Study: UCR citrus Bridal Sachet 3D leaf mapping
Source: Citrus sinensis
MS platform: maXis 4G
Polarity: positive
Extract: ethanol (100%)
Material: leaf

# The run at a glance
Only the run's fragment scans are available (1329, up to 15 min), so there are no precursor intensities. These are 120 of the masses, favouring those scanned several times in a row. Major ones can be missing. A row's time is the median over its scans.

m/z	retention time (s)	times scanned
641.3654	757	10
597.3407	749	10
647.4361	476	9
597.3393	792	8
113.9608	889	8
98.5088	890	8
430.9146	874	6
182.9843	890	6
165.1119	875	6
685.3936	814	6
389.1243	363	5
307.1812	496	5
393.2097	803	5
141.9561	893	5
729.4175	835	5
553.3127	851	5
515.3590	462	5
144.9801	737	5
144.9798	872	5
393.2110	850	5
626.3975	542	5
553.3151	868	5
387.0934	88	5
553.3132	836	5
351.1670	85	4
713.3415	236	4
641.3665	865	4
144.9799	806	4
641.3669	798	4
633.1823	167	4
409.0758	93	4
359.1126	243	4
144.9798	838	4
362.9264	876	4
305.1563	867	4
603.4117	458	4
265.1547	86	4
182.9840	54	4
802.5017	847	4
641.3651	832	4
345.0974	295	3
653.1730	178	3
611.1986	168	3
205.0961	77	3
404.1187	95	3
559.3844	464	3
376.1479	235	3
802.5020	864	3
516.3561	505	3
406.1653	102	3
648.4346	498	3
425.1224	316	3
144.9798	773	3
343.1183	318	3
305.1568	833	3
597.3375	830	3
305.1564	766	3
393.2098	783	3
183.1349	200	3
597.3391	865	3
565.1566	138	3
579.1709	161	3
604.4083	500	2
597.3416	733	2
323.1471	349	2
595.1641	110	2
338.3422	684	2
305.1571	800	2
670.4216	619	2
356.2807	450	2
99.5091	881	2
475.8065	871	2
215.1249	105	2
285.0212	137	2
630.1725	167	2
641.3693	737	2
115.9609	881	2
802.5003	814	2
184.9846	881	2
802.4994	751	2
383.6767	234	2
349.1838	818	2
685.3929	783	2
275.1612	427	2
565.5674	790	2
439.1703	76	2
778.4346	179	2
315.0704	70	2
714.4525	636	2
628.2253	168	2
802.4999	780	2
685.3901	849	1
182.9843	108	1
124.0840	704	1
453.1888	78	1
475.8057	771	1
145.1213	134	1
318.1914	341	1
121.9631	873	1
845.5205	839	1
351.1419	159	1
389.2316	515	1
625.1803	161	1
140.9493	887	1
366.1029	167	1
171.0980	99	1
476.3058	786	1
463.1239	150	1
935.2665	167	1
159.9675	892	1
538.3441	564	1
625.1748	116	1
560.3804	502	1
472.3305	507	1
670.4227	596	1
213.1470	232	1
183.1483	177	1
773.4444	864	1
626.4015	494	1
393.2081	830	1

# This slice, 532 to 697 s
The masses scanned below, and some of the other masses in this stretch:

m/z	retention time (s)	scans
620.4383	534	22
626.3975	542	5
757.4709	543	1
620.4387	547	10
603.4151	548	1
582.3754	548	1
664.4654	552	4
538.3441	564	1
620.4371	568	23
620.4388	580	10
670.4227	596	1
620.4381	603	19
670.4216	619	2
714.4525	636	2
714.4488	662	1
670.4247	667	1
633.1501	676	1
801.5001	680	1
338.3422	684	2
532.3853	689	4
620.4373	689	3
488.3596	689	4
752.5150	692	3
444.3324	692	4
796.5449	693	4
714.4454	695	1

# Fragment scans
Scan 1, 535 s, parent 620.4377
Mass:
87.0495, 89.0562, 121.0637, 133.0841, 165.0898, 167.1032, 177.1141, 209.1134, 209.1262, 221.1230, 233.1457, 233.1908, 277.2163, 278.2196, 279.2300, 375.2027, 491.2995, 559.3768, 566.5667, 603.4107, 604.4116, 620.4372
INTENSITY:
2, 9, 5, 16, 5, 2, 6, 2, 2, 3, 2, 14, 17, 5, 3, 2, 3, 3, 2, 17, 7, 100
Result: The ion is C32H62NO10+. Confidence 0.99. Class: Benzene and substituted derivatives.
Assigned peaks:
277.2163: C18H29O2+
279.2300: C18H31O2+
375.2027: C18H31O8+
559.3768: C30H55O9+ (C2H7NO lost)
603.4107: C32H59O10+ (NH3 lost)
620.4372: C32H62NO10+ (precursor)

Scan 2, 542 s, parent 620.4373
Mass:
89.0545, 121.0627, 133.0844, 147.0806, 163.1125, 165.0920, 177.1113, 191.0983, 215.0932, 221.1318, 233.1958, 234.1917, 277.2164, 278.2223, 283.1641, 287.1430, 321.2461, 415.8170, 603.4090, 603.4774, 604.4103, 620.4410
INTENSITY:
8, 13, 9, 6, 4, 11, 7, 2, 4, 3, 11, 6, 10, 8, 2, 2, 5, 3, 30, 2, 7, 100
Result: The ion is C32H62NO10+. Confidence 0.99. Class: Benzene and substituted derivatives.
Assigned peaks:
147.0806: C10H11O+
163.1125: C11H15O+
221.1318: C17H17+
277.2164: C18H29O2+
287.1430: C21H19O+
603.4090: C32H59O10+ (NH3 lost)
620.4410: C32H62NO10+ (precursor)

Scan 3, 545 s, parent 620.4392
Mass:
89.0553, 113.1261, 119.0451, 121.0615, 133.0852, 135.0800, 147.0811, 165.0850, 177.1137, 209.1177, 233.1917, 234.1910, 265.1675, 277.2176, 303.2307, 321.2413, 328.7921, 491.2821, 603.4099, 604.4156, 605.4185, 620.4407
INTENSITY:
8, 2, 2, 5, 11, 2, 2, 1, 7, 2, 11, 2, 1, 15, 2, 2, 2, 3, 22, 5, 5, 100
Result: The ion is C32H62NO10+. Confidence 0.99. Class: Benzene and substituted derivatives.
Assigned peaks:
135.0800: C9H11O+
147.0811: C10H11O+
209.1177: C12H17O3+
277.2176: C18H29O2+
303.2307: C20H31O2+
321.2413: C20H33O3+
491.2821: C24H43O10+
603.4099: C32H59O10+ (NH3 lost)
620.4407: C32H62NO10+ (precursor)

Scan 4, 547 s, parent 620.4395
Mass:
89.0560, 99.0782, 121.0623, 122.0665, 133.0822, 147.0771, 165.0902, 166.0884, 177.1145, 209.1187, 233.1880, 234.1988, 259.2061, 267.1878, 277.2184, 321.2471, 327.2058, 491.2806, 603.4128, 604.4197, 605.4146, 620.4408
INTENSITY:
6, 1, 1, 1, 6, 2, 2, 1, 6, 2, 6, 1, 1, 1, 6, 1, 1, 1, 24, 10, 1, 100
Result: The ion is C32H62NO10+. Confidence 0.99. Class: Benzene and substituted derivatives.
Assigned peaks:
259.2061: C18H27O+
491.2806: C24H43O10+
603.4128: C32H59O10+ (NH3 lost)
620.4408: C32H62NO10+ (precursor)

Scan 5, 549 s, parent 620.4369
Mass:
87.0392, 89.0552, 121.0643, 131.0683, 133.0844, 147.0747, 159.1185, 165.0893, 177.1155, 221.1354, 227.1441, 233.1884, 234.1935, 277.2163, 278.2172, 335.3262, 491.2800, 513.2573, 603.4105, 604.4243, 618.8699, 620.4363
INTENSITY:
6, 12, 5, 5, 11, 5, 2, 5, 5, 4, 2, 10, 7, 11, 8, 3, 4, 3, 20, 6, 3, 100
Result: The ion is C32H62NO10+. Confidence 0.94. Class: Phenol ethers.
Assigned peaks:
131.0683: C6H11O3+
221.1354: C10H21O5+
227.1441: C16H19O+
277.2163: C18H29O2+
491.2800: C24H43O10+
603.4105: C32H59O10+ (NH3 lost)
620.4363: C32H62NO10+ (precursor)

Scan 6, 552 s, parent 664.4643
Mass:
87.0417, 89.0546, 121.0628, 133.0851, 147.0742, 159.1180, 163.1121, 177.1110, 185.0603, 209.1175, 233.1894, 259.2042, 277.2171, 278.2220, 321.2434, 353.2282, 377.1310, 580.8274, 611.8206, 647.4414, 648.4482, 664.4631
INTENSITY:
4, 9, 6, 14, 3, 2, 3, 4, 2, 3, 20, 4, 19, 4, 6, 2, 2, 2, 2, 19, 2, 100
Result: The ion is C34H66NO11+. Confidence 0.99. Class: Benzene and substituted derivatives.
Assigned peaks:
163.1121: C11H15O+
185.0603: C12H9O2+
209.1175: C12H17O3+
259.2042: C18H27O+
277.2171: C18H29O2+
664.4631: C34H66NO11+ (precursor)

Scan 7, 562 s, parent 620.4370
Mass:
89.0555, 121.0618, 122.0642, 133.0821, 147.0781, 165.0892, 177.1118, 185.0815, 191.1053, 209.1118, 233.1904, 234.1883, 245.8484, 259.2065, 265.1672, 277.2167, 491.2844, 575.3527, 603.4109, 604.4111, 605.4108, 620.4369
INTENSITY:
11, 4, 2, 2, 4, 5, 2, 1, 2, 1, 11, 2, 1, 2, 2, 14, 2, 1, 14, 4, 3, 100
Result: The ion is C32H62NO10+. Confidence 0.99. Class: Benzene and substituted derivatives.
Assigned peaks:
185.0815: C9H13O4+
191.1053: C12H15O2+
259.2065: C18H27O+
277.2167: C18H29O2+
491.2844: C24H43O10+
603.4109: C32H59O10+ (NH3 lost)
620.4369: C32H62NO10+ (precursor)

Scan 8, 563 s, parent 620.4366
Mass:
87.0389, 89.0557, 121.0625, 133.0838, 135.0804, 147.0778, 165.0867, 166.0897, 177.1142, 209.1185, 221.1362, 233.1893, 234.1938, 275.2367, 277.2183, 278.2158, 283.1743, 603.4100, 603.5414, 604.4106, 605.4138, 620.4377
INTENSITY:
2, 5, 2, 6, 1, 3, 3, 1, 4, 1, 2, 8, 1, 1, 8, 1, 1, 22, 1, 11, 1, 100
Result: The ion is C32H62NO10+. Confidence 0.99. Class: Benzene and substituted derivatives.
Assigned peaks:
135.0804: C9H11O+
221.1362: C10H21O5+
275.2367: C19H31O+
283.1743: C12H27O7+
603.4100: C32H59O10+ (NH3 lost)
620.4377: C32H62NO10+ (precursor)

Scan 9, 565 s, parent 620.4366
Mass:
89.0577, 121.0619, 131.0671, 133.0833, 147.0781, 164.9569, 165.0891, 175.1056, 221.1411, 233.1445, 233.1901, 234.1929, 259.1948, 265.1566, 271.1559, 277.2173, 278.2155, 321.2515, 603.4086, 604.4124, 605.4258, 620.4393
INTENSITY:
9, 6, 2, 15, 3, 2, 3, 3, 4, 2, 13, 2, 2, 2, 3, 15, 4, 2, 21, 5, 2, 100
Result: The ion is C32H62NO10+. Confidence 0.99. Class: Benzene and substituted derivatives.
Assigned peaks:
265.1566: C19H21O+
277.2173: C18H29O2+
603.4086: C32H59O10+ (NH3 lost)
620.4393: C32H62NO10+ (precursor)

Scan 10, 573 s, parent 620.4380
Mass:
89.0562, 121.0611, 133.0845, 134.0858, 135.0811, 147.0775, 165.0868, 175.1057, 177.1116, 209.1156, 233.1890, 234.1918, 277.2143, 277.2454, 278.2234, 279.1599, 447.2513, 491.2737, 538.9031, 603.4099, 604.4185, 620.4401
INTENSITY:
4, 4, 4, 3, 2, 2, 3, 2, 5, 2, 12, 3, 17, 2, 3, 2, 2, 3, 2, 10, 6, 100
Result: Likely formula C32H58O10 ([M+NH4]+, ion C32H62NO10+). Confidence 0.95.
Possible structures for C32H58O10 [M+NH4]+ (probability):
Igepal CA, CC(C)(C)CC(C)(C)c1ccc(OCCOCCOCCOCCOCCOCCOCCOCCOCCO)cc1 23%
CCCCCCCCc1ccc(OCCOCCOCCOCCOCCOCCOCCOCCOCCO)cc1 14%
something else 63%
Assigned peaks:
135.0811: C9H11O+
209.1156: C12H17O3+
277.2143: C18H29O2+
279.1599: C16H23O4+
603.4099: C32H59O10+ (NH3 lost)
620.4401: C32H62NO10+ (precursor)

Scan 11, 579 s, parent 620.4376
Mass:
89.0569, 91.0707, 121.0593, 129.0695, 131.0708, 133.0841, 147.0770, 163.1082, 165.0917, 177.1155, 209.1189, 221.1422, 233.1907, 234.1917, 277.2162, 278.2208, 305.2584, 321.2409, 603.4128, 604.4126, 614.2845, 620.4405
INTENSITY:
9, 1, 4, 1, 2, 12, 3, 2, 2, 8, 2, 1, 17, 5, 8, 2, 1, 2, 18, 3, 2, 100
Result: The ion is C32H62NO10+. Confidence 0.99. Class: Benzene and substituted derivatives.
Assigned peaks:
129.0695: C10H9+
131.0708: C6H11O3+
277.2162: C18H29O2+
321.2409: C20H33O3+
603.4128: C32H59O10+ (NH3 lost)
620.4405: C32H62NO10+ (precursor)

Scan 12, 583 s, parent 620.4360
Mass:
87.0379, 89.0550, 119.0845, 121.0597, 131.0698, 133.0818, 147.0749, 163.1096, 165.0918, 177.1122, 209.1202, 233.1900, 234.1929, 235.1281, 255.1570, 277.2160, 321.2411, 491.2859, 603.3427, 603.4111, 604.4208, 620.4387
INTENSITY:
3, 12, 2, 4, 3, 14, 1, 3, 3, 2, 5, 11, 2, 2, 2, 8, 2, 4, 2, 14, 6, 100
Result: The ion is C32H62NO10+. Confidence 0.99. Class: Benzene and substituted derivatives.
Assigned peaks:
119.0845: C9H11+
131.0698: C6H11O3+
163.1096: C11H15O+
255.1570: C14H23O4+
277.2160: C18H29O2+
321.2411: C20H33O3+
491.2859: C24H43O10+
603.4111: C32H59O10+ (NH3 lost)
620.4387: C32H62NO10+ (precursor)

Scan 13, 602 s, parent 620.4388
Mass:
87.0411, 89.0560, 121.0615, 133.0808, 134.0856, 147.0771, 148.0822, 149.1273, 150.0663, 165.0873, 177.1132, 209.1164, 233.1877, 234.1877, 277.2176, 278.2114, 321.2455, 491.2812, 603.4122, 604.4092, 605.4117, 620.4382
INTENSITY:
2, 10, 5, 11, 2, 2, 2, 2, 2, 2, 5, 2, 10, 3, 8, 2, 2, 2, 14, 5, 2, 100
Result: The ion is C32H62NO10+. Confidence 0.99. Class: Benzene and substituted derivatives.
Assigned peaks:
209.1164: C12H17O3+
277.2176: C18H29O2+
278.2114: C17H28NO2+
491.2812: C24H43O10+
603.4122: C32H59O10+ (NH3 lost)
604.4092: C31H58NO10+ (CH4 lost)
620.4382: C32H62NO10+ (precursor)

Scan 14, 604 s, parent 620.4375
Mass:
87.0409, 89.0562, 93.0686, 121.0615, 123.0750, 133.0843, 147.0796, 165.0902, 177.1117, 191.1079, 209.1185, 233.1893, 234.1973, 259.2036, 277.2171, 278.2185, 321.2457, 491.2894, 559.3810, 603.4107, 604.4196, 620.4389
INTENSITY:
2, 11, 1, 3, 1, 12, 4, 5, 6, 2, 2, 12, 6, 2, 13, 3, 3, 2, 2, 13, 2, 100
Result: The ion is C32H62NO10+. Confidence 0.99. Class: Benzene and substituted derivatives.
Assigned peaks:
93.0686: C7H9+
147.0796: C10H11O+
259.2036: C18H27O+
277.2171: C18H29O2+
559.3810: C30H55O9+ (C2H7NO lost)
603.4107: C32H59O10+ (NH3 lost)
620.4389: C32H62NO10+ (precursor)

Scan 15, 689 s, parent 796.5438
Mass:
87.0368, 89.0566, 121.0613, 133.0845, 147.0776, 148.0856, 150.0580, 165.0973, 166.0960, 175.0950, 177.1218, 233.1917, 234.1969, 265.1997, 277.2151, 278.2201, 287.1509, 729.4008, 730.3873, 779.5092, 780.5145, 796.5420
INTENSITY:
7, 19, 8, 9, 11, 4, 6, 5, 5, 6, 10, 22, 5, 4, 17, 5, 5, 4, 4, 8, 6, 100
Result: The ion is C40H78NO14+. A better scan would help confirm this.

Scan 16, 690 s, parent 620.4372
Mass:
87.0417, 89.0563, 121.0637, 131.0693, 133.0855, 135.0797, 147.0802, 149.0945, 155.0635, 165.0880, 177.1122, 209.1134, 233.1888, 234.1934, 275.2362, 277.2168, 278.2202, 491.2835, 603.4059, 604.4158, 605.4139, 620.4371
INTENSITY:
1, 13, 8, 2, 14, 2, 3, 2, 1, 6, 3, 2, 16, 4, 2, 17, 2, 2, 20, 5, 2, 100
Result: [M+NH4]+ of C32H58O10; best candidate, uncertain: Igepal CA, CC(C)(C)CC(C)(C)c1ccc(OCCOCCOCCOCCOCCOCCOCCOCCOCCO)cc1. Confidence 0.58. Class: Benzene and substituted derivatives.
Possible structures for C32H58O10 [M+NH4]+ (probability):
Igepal CA, CC(C)(C)CC(C)(C)c1ccc(OCCOCCOCCOCCOCCOCCOCCOCCOCCO)cc1 58%
CCCCCCCCc1ccc(OCCOCCOCCOCCOCCOCCOCCOCCOCCO)cc1 13%
something else 29%
Assigned peaks:
131.0693: C6H11O3+
135.0797: C9H11O+
147.0802: C10H11O+
149.0945: C10H13O+
275.2362: C19H31O+
277.2168: C18H29O2+
491.2835: C24H43O10+
603.4059: C32H59O10+ (NH3 lost)
620.4371: C32H62NO10+ (precursor)

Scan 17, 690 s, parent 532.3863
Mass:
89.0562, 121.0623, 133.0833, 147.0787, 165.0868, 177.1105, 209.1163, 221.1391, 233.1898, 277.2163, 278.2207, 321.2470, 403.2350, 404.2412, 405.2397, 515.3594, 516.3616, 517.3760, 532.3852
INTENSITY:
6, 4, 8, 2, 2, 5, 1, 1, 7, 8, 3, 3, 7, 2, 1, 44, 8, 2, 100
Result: Likely CC(C)(C)CC(C)(C)c1ccc(OCCOCCOCCOCCOCCOCCOCCO)cc1 (C28H50O8, [M+NH4]+). Confidence 0.76. Class: Benzene and substituted derivatives.
Possible structures for C28H50O8 [M+NH4]+ (probability):
CC(C)(C)CC(C)(C)c1ccc(OCCOCCOCCOCCOCCOCCOCCO)cc1 76%
CCCCCC(C)(C)c1ccc(OCCOCCOCCOCCOCCOCCOCCO)cc1 4%
something else 20%
Assigned peaks:
147.0787: C10H11O+
277.2163: C18H29O2+ (piece *CCOCCOc1ccc(C(C)(C)CC(C)(C)C)cc1)
403.2350: C20H35O8+ (piece *c1ccc(OCCOCCOCCOCCOCCOCCOCCO)cc1)
515.3594: C28H51O8+ (NH3 lost)
532.3852: C28H54NO8+ (precursor)

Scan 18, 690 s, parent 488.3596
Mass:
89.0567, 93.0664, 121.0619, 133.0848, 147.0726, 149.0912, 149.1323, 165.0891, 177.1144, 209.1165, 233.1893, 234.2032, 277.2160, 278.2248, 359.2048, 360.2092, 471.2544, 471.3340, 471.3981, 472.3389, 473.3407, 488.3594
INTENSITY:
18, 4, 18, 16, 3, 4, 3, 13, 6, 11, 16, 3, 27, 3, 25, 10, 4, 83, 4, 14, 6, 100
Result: Likely CC(C)(C)CC(C)(C)c1ccc(OCCOCCOCCOCCOCCOCCO)cc1 (C26H46O7, [M+NH4]+). Confidence 0.75. Class: Benzene and substituted derivatives.
Possible structures for C26H46O7 [M+NH4]+ (probability):
CC(C)(C)CC(C)(C)c1ccc(OCCOCCOCCOCCOCCOCCO)cc1 75%
something else 25%
Assigned peaks:
149.1323: C11H17+
209.1165: C12H17O3+
359.2048: C18H31O7+ (piece *c1ccc(OCCOCCOCCOCCOCCOCCO)cc1)
471.3340: C26H47O7+ (NH3 lost)
488.3594: C26H50NO7+ (precursor)

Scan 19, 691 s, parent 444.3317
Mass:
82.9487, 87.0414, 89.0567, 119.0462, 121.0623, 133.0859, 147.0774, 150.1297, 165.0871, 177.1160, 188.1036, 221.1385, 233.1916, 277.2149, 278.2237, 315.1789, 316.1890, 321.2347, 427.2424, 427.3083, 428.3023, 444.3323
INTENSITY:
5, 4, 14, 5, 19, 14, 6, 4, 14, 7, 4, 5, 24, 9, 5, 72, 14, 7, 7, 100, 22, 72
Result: The ion is C24H46NO6+. A better scan would help confirm this.

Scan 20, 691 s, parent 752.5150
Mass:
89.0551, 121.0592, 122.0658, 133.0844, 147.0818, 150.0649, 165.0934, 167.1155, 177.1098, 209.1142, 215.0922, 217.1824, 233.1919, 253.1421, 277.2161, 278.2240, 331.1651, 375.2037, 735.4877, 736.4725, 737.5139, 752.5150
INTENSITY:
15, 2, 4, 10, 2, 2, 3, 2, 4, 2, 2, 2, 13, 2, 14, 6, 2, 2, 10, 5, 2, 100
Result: Ion formula probably C38H74NO13+. Confidence 0.80.
Possible structures for C38H70O13 [M+NH4]+ (probability):
CCCCCCCCc1ccc(OCCOCCOCCOCCOCCOCCOCCOCCOCCOCCOCCOCCO)cc1 10%
something else 90%
Assigned peaks:
215.0922: C10H15O5+
253.1421: C14H21O4+
277.2161: C18H29O2+
331.1651: C23H23O2+
735.4877: C38H71O13+ (NH3 lost)
752.5150: C38H74NO13+ (precursor)

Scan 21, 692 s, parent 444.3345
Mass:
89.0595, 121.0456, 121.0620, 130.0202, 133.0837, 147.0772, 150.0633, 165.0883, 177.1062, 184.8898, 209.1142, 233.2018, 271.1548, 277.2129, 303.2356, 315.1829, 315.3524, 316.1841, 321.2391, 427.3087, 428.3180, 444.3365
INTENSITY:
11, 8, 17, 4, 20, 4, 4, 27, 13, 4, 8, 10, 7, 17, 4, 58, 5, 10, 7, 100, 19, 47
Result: The ion is C24H46NO6+. A better scan would help confirm this.

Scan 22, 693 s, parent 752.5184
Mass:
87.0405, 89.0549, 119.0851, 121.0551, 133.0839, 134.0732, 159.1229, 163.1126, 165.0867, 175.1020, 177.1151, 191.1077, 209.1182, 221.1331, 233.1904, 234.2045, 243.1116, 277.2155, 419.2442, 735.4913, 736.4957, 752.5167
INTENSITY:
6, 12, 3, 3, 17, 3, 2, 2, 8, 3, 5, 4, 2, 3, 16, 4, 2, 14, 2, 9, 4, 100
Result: The ion is C38H74NO13+. A better scan would help confirm this. Confidence 0.94.
Assigned peaks:
119.0851: C9H11+
163.1126: C11H15O+
191.1077: C12H15O2+
209.1182: C12H17O3+
221.1331: C17H17+
234.2045: C12H28NO3+
277.2155: C18H29O2+
735.4913: C38H71O13+ (NH3 lost)
752.5167: C38H74NO13+ (precursor)

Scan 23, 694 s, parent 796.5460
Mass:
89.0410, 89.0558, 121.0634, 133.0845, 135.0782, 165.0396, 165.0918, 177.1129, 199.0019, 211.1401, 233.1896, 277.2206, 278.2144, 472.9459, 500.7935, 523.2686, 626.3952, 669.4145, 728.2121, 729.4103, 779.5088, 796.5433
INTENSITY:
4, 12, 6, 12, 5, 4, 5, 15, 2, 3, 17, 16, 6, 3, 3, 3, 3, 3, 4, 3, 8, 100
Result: [M+NH4]+ of C40H74O14; a weak lead is Triton X-100.13, CC(C)(C)CC(C)(C)c1ccc(OCCOCCOCCOCCOCCOCCOCCOCCOCCOCCOCCOCCOCCO)cc1 or something close to it. A better scan would help confirm this. Confidence 0.51.
Possible structures for C40H74O14 [M+NH4]+ (probability):
Triton X-100.13, CC(C)(C)CC(C)(C)c1ccc(OCCOCCOCCOCCOCCOCCOCCOCCOCCOCCOCCOCCOCCO)cc1 30%
CCCCCCCCc1ccc(OCCOCCOCCOCCOCCOCCOCCOCCOCCOCCOCCOCCOCCO)cc1 12%
something else 58%
Assigned peaks:
165.0396: C5H9O6+
523.2686: C24H43O12+
779.5088: C40H75O14+ (NH3 lost)
796.5433: C40H78NO14+ (precursor)

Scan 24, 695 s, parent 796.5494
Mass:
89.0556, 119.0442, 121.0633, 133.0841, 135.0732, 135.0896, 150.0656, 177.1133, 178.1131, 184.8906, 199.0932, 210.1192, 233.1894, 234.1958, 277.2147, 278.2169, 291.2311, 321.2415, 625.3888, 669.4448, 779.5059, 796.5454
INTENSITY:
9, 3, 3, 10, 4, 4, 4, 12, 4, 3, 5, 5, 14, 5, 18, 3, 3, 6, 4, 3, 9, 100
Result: The ion is C40H78NO14+. A better scan would help confirm this. Confidence 0.93.
Assigned peaks:
277.2147: C18H29O2+
291.2311: C19H31O2+
321.2415: C20H33O3+
669.4448: C33H65O13+
779.5059: C40H75O14+ (NH3 lost)
796.5454: C40H78NO14+ (precursor)

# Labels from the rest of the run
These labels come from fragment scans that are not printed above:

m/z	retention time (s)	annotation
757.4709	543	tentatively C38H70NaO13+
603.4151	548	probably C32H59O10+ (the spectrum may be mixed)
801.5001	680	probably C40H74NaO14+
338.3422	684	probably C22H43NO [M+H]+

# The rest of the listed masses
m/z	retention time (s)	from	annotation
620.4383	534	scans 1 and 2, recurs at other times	C32H62NO10+ (perhaps background, or a peak's tail)
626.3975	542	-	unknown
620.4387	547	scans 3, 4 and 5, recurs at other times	C32H62NO10+ (perhaps background, or a peak's tail)
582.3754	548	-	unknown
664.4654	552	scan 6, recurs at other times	C34H66NO11+ (perhaps background, or a peak's tail)
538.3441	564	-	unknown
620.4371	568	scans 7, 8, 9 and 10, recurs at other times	probably C32H58O10 [M+NH4]+ (perhaps background, or a peak's tail)
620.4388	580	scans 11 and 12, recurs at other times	C32H62NO10+ (perhaps background, or a peak's tail)
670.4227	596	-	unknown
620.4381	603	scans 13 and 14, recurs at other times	C32H62NO10+ (perhaps background, or a peak's tail)
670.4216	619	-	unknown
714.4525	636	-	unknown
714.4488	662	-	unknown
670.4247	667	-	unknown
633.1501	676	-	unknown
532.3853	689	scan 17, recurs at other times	likely CC(C)(C)CC(C)(C)c1ccc(OCCOCCOCCOCCOCCOCCOCCO)cc1, C28H50O8 [M+NH4]+, usually a lab contaminant (perhaps background, or a peak's tail)
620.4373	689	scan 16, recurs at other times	tentatively Igepal CA, C32H58O10 [M+NH4]+, usually a lab contaminant (perhaps background, or a peak's tail)
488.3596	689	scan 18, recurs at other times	likely CC(C)(C)CC(C)(C)c1ccc(OCCOCCOCCOCCOCCOCCO)cc1, C26H46O7 [M+NH4]+, usually a lab contaminant (perhaps background, or a peak's tail)
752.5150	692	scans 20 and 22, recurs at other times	tentatively C38H74NO13+ (perhaps background, or a peak's tail)
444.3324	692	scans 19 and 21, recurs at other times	probably C24H46NO6+ (perhaps background, or a peak's tail)
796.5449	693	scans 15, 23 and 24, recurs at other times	tentatively Triton X-100.13 or an isomer, C40H74O14 [M+NH4]+, usually a lab contaminant (perhaps background, or a peak's tail)
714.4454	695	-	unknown